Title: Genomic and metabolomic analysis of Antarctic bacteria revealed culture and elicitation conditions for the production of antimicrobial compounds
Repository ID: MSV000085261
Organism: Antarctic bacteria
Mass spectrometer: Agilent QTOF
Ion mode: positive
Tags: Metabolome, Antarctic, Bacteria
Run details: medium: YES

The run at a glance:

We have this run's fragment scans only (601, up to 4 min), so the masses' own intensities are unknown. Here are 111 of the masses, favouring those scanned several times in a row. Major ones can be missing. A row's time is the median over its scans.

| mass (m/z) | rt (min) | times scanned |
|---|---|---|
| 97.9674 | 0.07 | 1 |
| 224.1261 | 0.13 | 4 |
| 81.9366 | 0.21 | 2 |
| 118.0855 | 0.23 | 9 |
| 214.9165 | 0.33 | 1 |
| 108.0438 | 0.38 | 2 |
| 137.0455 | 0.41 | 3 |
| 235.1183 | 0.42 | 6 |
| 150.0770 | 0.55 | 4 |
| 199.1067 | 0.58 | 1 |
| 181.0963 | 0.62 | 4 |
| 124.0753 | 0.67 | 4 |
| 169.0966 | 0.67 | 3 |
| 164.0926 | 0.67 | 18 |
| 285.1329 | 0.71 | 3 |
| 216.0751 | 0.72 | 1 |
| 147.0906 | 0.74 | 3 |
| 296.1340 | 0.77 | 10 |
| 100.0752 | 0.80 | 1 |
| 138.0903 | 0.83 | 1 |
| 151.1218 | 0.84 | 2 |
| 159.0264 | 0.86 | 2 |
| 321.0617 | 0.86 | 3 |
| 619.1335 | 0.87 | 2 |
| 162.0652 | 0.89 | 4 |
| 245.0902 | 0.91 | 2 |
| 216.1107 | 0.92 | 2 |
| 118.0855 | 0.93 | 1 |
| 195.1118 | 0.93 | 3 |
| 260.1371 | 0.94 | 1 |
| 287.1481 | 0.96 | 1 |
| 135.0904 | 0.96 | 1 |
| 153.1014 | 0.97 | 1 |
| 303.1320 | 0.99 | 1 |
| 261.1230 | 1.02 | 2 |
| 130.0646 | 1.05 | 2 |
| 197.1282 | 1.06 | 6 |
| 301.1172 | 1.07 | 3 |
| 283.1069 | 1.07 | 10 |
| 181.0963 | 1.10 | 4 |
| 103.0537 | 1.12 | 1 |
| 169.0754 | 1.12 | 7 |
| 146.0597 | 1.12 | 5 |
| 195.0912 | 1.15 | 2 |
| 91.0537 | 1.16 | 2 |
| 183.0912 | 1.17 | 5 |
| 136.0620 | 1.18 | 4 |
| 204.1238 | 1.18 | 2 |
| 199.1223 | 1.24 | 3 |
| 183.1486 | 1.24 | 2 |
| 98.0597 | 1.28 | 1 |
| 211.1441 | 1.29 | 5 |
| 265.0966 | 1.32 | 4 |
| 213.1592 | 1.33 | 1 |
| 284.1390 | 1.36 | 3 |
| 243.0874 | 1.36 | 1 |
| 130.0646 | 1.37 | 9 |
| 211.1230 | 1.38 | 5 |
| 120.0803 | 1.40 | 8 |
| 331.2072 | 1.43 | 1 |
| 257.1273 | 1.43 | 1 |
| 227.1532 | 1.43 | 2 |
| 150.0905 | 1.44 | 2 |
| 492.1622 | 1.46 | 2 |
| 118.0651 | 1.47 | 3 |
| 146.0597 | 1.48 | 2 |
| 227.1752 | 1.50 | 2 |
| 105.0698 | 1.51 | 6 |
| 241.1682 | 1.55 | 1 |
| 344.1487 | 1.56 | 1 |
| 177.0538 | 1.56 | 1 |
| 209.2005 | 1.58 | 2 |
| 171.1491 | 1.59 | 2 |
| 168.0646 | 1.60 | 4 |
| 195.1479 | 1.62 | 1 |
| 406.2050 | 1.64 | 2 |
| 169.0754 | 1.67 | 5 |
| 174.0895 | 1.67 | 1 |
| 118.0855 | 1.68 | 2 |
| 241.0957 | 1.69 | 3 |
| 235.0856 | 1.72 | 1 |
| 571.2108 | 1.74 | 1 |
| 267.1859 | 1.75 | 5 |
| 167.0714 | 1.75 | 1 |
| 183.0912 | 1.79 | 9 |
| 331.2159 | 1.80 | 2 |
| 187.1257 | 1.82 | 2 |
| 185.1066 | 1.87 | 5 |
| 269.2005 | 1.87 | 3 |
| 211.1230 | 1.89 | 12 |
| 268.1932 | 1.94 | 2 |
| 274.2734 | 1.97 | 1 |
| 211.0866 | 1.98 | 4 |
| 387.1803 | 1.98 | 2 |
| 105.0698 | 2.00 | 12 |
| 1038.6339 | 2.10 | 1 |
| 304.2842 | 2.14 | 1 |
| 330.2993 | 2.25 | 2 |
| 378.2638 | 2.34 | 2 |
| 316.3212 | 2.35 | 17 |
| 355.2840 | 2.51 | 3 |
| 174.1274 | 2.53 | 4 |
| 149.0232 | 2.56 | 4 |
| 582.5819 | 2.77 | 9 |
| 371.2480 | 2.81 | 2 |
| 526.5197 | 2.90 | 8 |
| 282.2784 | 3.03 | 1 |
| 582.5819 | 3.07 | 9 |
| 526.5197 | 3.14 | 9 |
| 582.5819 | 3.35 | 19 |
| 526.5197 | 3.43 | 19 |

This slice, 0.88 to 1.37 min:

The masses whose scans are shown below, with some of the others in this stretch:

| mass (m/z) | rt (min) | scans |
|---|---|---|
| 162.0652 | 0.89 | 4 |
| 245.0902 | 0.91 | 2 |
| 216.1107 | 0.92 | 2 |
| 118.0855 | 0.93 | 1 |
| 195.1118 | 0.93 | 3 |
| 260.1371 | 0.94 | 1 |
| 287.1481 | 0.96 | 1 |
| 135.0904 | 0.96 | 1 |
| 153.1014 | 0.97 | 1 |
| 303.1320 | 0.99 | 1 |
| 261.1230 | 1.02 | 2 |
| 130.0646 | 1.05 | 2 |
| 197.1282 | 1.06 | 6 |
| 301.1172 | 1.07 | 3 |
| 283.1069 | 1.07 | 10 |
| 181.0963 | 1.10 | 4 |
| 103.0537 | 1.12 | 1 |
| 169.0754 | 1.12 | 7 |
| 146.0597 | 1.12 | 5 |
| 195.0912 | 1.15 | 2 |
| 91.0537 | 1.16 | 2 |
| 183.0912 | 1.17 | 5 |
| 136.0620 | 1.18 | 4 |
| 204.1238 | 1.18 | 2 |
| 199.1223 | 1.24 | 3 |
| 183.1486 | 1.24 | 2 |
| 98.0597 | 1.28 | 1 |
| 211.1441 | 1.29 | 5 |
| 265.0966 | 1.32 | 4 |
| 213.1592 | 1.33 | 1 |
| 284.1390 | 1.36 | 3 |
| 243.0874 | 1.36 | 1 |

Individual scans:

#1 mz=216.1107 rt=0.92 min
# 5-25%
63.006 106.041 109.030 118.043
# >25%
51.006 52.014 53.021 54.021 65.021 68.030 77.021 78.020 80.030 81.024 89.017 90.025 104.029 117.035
Best ion formula, uncertain: C12H14N3O+. A better scan would help confirm this. Much of the strong signal is not assigned to this ion.

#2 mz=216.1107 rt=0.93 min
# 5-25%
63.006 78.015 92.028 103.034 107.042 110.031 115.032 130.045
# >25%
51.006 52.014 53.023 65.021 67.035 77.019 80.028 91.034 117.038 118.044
Best ion formula, uncertain: C12H14N3O+. A better scan would help confirm this. Much of the strong signal is not assigned to this ion.

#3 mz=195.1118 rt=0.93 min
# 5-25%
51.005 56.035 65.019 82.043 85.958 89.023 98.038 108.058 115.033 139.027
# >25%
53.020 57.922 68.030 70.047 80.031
Best ion formula, uncertain: C10H15N2O2+. A better scan would help confirm this. Much of the strong signal is not assigned to this ion.

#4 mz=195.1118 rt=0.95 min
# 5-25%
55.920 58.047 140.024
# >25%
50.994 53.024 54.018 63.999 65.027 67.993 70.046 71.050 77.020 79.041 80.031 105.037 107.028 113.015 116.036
Best ion formula, uncertain: C10H15N2O2+. A better scan would help confirm this. Much of the strong signal is not assigned to this ion.

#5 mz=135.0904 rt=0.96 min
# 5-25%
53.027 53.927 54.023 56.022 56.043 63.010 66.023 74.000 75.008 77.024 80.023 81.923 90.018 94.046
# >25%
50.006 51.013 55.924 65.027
Best ion formula, uncertain: C8H11N2+. A better scan would help confirm this. Much of the strong signal is not assigned to this ion.

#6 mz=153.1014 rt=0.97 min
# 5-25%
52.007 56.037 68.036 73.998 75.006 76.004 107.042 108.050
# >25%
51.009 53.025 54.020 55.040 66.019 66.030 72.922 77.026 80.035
C8H13N2O+; most likely C8H12N2O as [M+H]+. No structure assigned. A better scan would help confirm this.

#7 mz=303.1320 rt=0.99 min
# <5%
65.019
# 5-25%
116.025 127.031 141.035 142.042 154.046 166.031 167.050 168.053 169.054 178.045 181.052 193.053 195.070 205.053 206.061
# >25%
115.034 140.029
Best ion formula, uncertain: C16H19N2O4+. Another ion of the same compound would help confirm this. Much of the strong signal is not assigned to this ion.

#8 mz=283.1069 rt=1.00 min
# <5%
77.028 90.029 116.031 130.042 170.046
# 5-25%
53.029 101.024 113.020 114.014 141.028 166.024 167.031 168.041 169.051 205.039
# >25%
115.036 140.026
C16H15N2O3+; most likely C16H14N2O3 as [M+H]+. No structure assigned. A better scan would help confirm this.
Peaks:
  101.024 = C4H5O3+ (loss of C12H10N2)

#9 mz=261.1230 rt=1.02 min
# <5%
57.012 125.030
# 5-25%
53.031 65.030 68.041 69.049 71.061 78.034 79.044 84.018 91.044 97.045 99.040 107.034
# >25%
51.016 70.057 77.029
Ion formula C14H17N2O3+; adduct and structure open. A better scan would help confirm this. Much of the strong signal is not assigned to this ion.

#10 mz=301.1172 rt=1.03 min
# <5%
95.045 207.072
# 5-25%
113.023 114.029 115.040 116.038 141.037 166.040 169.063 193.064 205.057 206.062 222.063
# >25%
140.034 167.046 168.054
C16H17N2O4+; most likely C16H16N2O4 as [M+H]+. No structure assigned. Class: Harmala alkaloids. A better scan would help confirm this.
Peaks:
  113.023 = C5H5O3+ (loss of C11H12N2O)
  115.040 = C5H7O3+ (loss of C11H10N2O)
  140.034 = C6H6NO3+ (loss of C10H11NO)
  167.046 = C7H7N2O3+ (loss of C9H10O)
  169.063 = C12H9O+ (loss of C4H8N2O3)
  193.064 = C14H9O+ (loss of C2H8N2O3)
Possible structures for C16H16N2O4 [M+H]+ (probability):
  3,4,5-trihydroxy-1-(9H-pyrido[3,4-b]indol-1-yl)pentan-1-one, O=C(CC(O)C(O)CO)c1nccc2c1[nH]c1ccccc12 42%
  none of these 58%

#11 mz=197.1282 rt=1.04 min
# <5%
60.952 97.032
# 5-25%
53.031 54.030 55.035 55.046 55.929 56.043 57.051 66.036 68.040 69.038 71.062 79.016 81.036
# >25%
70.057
Best ion formula, uncertain: C10H17N2O2+. A better scan would help confirm this. Much of the strong signal is not assigned to this ion.

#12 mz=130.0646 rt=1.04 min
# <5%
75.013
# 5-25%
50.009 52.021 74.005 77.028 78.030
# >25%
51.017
Best ion formula, uncertain: C9H8N+. Much of the strong signal is not assigned to this ion.

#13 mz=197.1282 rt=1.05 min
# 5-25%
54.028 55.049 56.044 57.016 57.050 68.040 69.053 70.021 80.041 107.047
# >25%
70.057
Best ion formula, uncertain: C10H17N2O2+. A better scan would help confirm this. Much of the strong signal is not assigned to this ion.

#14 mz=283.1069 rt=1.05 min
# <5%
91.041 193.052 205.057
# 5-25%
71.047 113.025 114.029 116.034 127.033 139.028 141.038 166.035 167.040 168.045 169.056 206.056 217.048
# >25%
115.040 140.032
Appears at about the same time as scan 10, and together they fit one molecule, C16H16N2O4, as [M+H]+ there and [M+H-H2O]+ here. That would make the ion C16H15N2O3+.
Peaks:
  116.034 = C4H6NO3+ (loss of C12H9N)
  140.032 = C6H6NO3+ (loss of C10H9N)
  168.045 = C11H6NO+ (loss of C5H9NO2)

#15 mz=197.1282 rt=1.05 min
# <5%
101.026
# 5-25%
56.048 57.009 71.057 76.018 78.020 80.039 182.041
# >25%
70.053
Best ion formula, uncertain: C10H17N2O2+. A better scan would help confirm this.
Peaks:
  56.048 = C3H6N+ (loss of C7H11NO2)

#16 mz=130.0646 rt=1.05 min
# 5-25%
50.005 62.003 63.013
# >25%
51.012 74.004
Best ion formula, uncertain: C9H8N+. Much of the strong signal is not assigned to this ion.

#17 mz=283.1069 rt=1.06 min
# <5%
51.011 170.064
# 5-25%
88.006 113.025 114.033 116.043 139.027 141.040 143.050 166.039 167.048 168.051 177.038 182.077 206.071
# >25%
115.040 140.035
Comes out with scan 10, and the two masses fit one molecule, C16H16N2O4, as [M+H]+ there and [M+H-H2O]+ here. That would make the ion C16H15N2O3+.
Peaks:
  115.040 = C5H7O3+ (loss of C11H8N2)
  140.035 = C6H6NO3+ (loss of C10H9N)
  167.048 = C12H7O+ (loss of C4H8N2O2)

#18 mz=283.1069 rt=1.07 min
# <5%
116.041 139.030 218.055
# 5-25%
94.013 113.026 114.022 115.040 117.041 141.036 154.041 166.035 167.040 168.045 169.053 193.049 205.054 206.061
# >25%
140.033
Comes out with scan 10, and together they fit one molecule, C16H16N2O4, as [M+H]+ there and [M+H-H2O]+ here. So this ion is probably C16H15N2O3+.
Peaks:
  115.040 = C5H7O3+ (loss of C11H8N2)
  140.033 = C6H6NO3+ (loss of C10H9N)
  168.045 = C11H6NO+ (loss of C5H9NO2)
  206.061 = C14H8NO+ (loss of C2H7NO2)

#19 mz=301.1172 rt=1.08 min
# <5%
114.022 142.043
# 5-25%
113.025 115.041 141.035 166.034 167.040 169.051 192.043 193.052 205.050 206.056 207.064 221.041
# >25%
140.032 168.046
C16H17N2O4+; most likely C16H16N2O4 as [M+H]+. No structure assigned. A better scan would help confirm this.
Peaks:
  140.032 = C6H6NO3+ (loss of C10H11NO)
  205.050 = C11H9O4+ (loss of C5H8N2)
  207.064 = C11H11O4+ (loss of C5H6N2)
Possible structures for C16H16N2O4 [M+H]+ (probability):
  3,4,5-trihydroxy-1-(9H-pyrido[3,4-b]indol-1-yl)pentan-1-one, O=C(CC(O)C(O)CO)c1nccc2c1[nH]c1ccccc12 42%
  none of these 58%

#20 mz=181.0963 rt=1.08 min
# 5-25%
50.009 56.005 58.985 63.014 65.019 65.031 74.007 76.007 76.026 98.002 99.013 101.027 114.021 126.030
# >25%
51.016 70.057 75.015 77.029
Best ion formula, uncertain: C9H13N2O2+. Another ion of the same compound would help confirm this. Much of the strong signal is not assigned to this ion.

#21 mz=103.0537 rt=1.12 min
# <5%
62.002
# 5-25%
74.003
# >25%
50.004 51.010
Best ion formula, uncertain: C8H7+. Another ion of the same compound would help confirm this. Much of the strong signal is not assigned to this ion.

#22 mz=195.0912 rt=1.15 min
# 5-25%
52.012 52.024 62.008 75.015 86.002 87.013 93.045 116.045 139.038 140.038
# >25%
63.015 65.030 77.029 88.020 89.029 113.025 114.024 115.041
Ion formula C13H11N2+; adduct and structure open. A better scan would help confirm this. Much of the strong signal is not assigned to this ion.

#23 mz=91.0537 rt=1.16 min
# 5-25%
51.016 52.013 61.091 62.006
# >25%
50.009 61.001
Ion formula C7H7+; adduct and structure open. A better scan would help confirm this. Much of the strong signal is not assigned to this ion.

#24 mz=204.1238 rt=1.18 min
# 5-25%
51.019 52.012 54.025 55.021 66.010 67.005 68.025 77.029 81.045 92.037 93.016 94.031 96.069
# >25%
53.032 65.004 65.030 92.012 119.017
Best ion formula, uncertain: C10H14N5+. A better scan would help confirm this. Much of the strong signal is not assigned to this ion.

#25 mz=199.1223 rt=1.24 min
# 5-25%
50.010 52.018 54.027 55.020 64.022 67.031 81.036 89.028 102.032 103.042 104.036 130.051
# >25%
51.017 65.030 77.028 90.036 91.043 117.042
Ion formula C13H15N2+; adduct and structure open. A better scan would help confirm this. Much of the strong signal is not assigned to this ion.

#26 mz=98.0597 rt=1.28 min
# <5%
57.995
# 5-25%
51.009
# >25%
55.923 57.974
Best ion formula, uncertain: C5H8NO+. Much of the strong signal is not assigned to this ion.

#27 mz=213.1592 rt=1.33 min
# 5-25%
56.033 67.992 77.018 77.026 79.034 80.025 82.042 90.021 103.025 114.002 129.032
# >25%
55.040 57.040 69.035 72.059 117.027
Ion formula C11H21N2O2+; adduct and structure open. A better scan would help confirm this. Much of the strong signal is not assigned to this ion.

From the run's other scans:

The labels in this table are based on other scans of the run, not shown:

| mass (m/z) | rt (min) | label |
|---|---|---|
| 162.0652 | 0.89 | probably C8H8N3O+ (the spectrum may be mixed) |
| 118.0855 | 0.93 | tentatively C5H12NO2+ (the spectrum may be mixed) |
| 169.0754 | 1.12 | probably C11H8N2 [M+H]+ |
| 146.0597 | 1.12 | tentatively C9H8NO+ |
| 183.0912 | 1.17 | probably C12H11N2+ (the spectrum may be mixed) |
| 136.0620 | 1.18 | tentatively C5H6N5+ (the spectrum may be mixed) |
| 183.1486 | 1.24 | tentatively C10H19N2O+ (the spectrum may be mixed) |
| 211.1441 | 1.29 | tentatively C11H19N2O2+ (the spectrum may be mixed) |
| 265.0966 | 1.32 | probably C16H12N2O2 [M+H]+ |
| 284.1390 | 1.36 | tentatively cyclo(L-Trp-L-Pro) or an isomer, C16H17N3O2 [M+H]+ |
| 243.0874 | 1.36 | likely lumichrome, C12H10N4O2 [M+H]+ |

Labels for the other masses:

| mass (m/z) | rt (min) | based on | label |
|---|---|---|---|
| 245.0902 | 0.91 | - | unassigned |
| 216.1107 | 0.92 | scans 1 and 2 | tentatively C12H14N3O+ (the spectrum may be mixed) |
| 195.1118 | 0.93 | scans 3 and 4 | tentatively C10H15N2O2+ (the spectrum may be mixed) |
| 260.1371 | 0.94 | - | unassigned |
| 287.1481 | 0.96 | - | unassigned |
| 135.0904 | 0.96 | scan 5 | tentatively C8H11N2+ (the spectrum may be mixed) |
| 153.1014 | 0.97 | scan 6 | probably C8H12N2O [M+H]+ |
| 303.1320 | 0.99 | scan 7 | tentatively C16H19N2O4+ (the spectrum may be mixed) |
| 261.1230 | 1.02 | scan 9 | probably C14H17N2O3+ (the spectrum may be mixed) |
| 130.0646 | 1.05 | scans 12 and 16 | tentatively C9H8N+ (the spectrum may be mixed) |
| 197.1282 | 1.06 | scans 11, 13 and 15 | tentatively C10H17N2O2+ (the spectrum may be mixed) |
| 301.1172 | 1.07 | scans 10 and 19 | probably C16H16N2O4 [M+H]+ |
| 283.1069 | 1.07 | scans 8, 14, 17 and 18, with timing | probably [M+H-H2O]+ of the molecule that gives 301.1172 (C16H16N2O4) |
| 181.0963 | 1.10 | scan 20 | tentatively C9H13N2O2+ (the spectrum may be mixed) |
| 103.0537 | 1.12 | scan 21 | tentatively C8H7+ (the spectrum may be mixed) |
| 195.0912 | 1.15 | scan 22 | probably C13H11N2+ (the spectrum may be mixed) |
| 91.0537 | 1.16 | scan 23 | probably C7H7+ (the spectrum may be mixed) |
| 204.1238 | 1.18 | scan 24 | tentatively C10H14N5+ (the spectrum may be mixed) |
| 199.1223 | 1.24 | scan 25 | probably C13H15N2+ (the spectrum may be mixed) |
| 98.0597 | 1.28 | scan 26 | tentatively C5H8NO+ (the spectrum may be mixed) |
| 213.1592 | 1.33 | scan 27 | probably C11H21N2O2+ (the spectrum may be mixed) |

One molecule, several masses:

- At 1.07 min, 2 masses probably come from one molecule, C16H16N2O4: 301.1172 [M+H]+ and 283.1069 [M+H-H2O]+.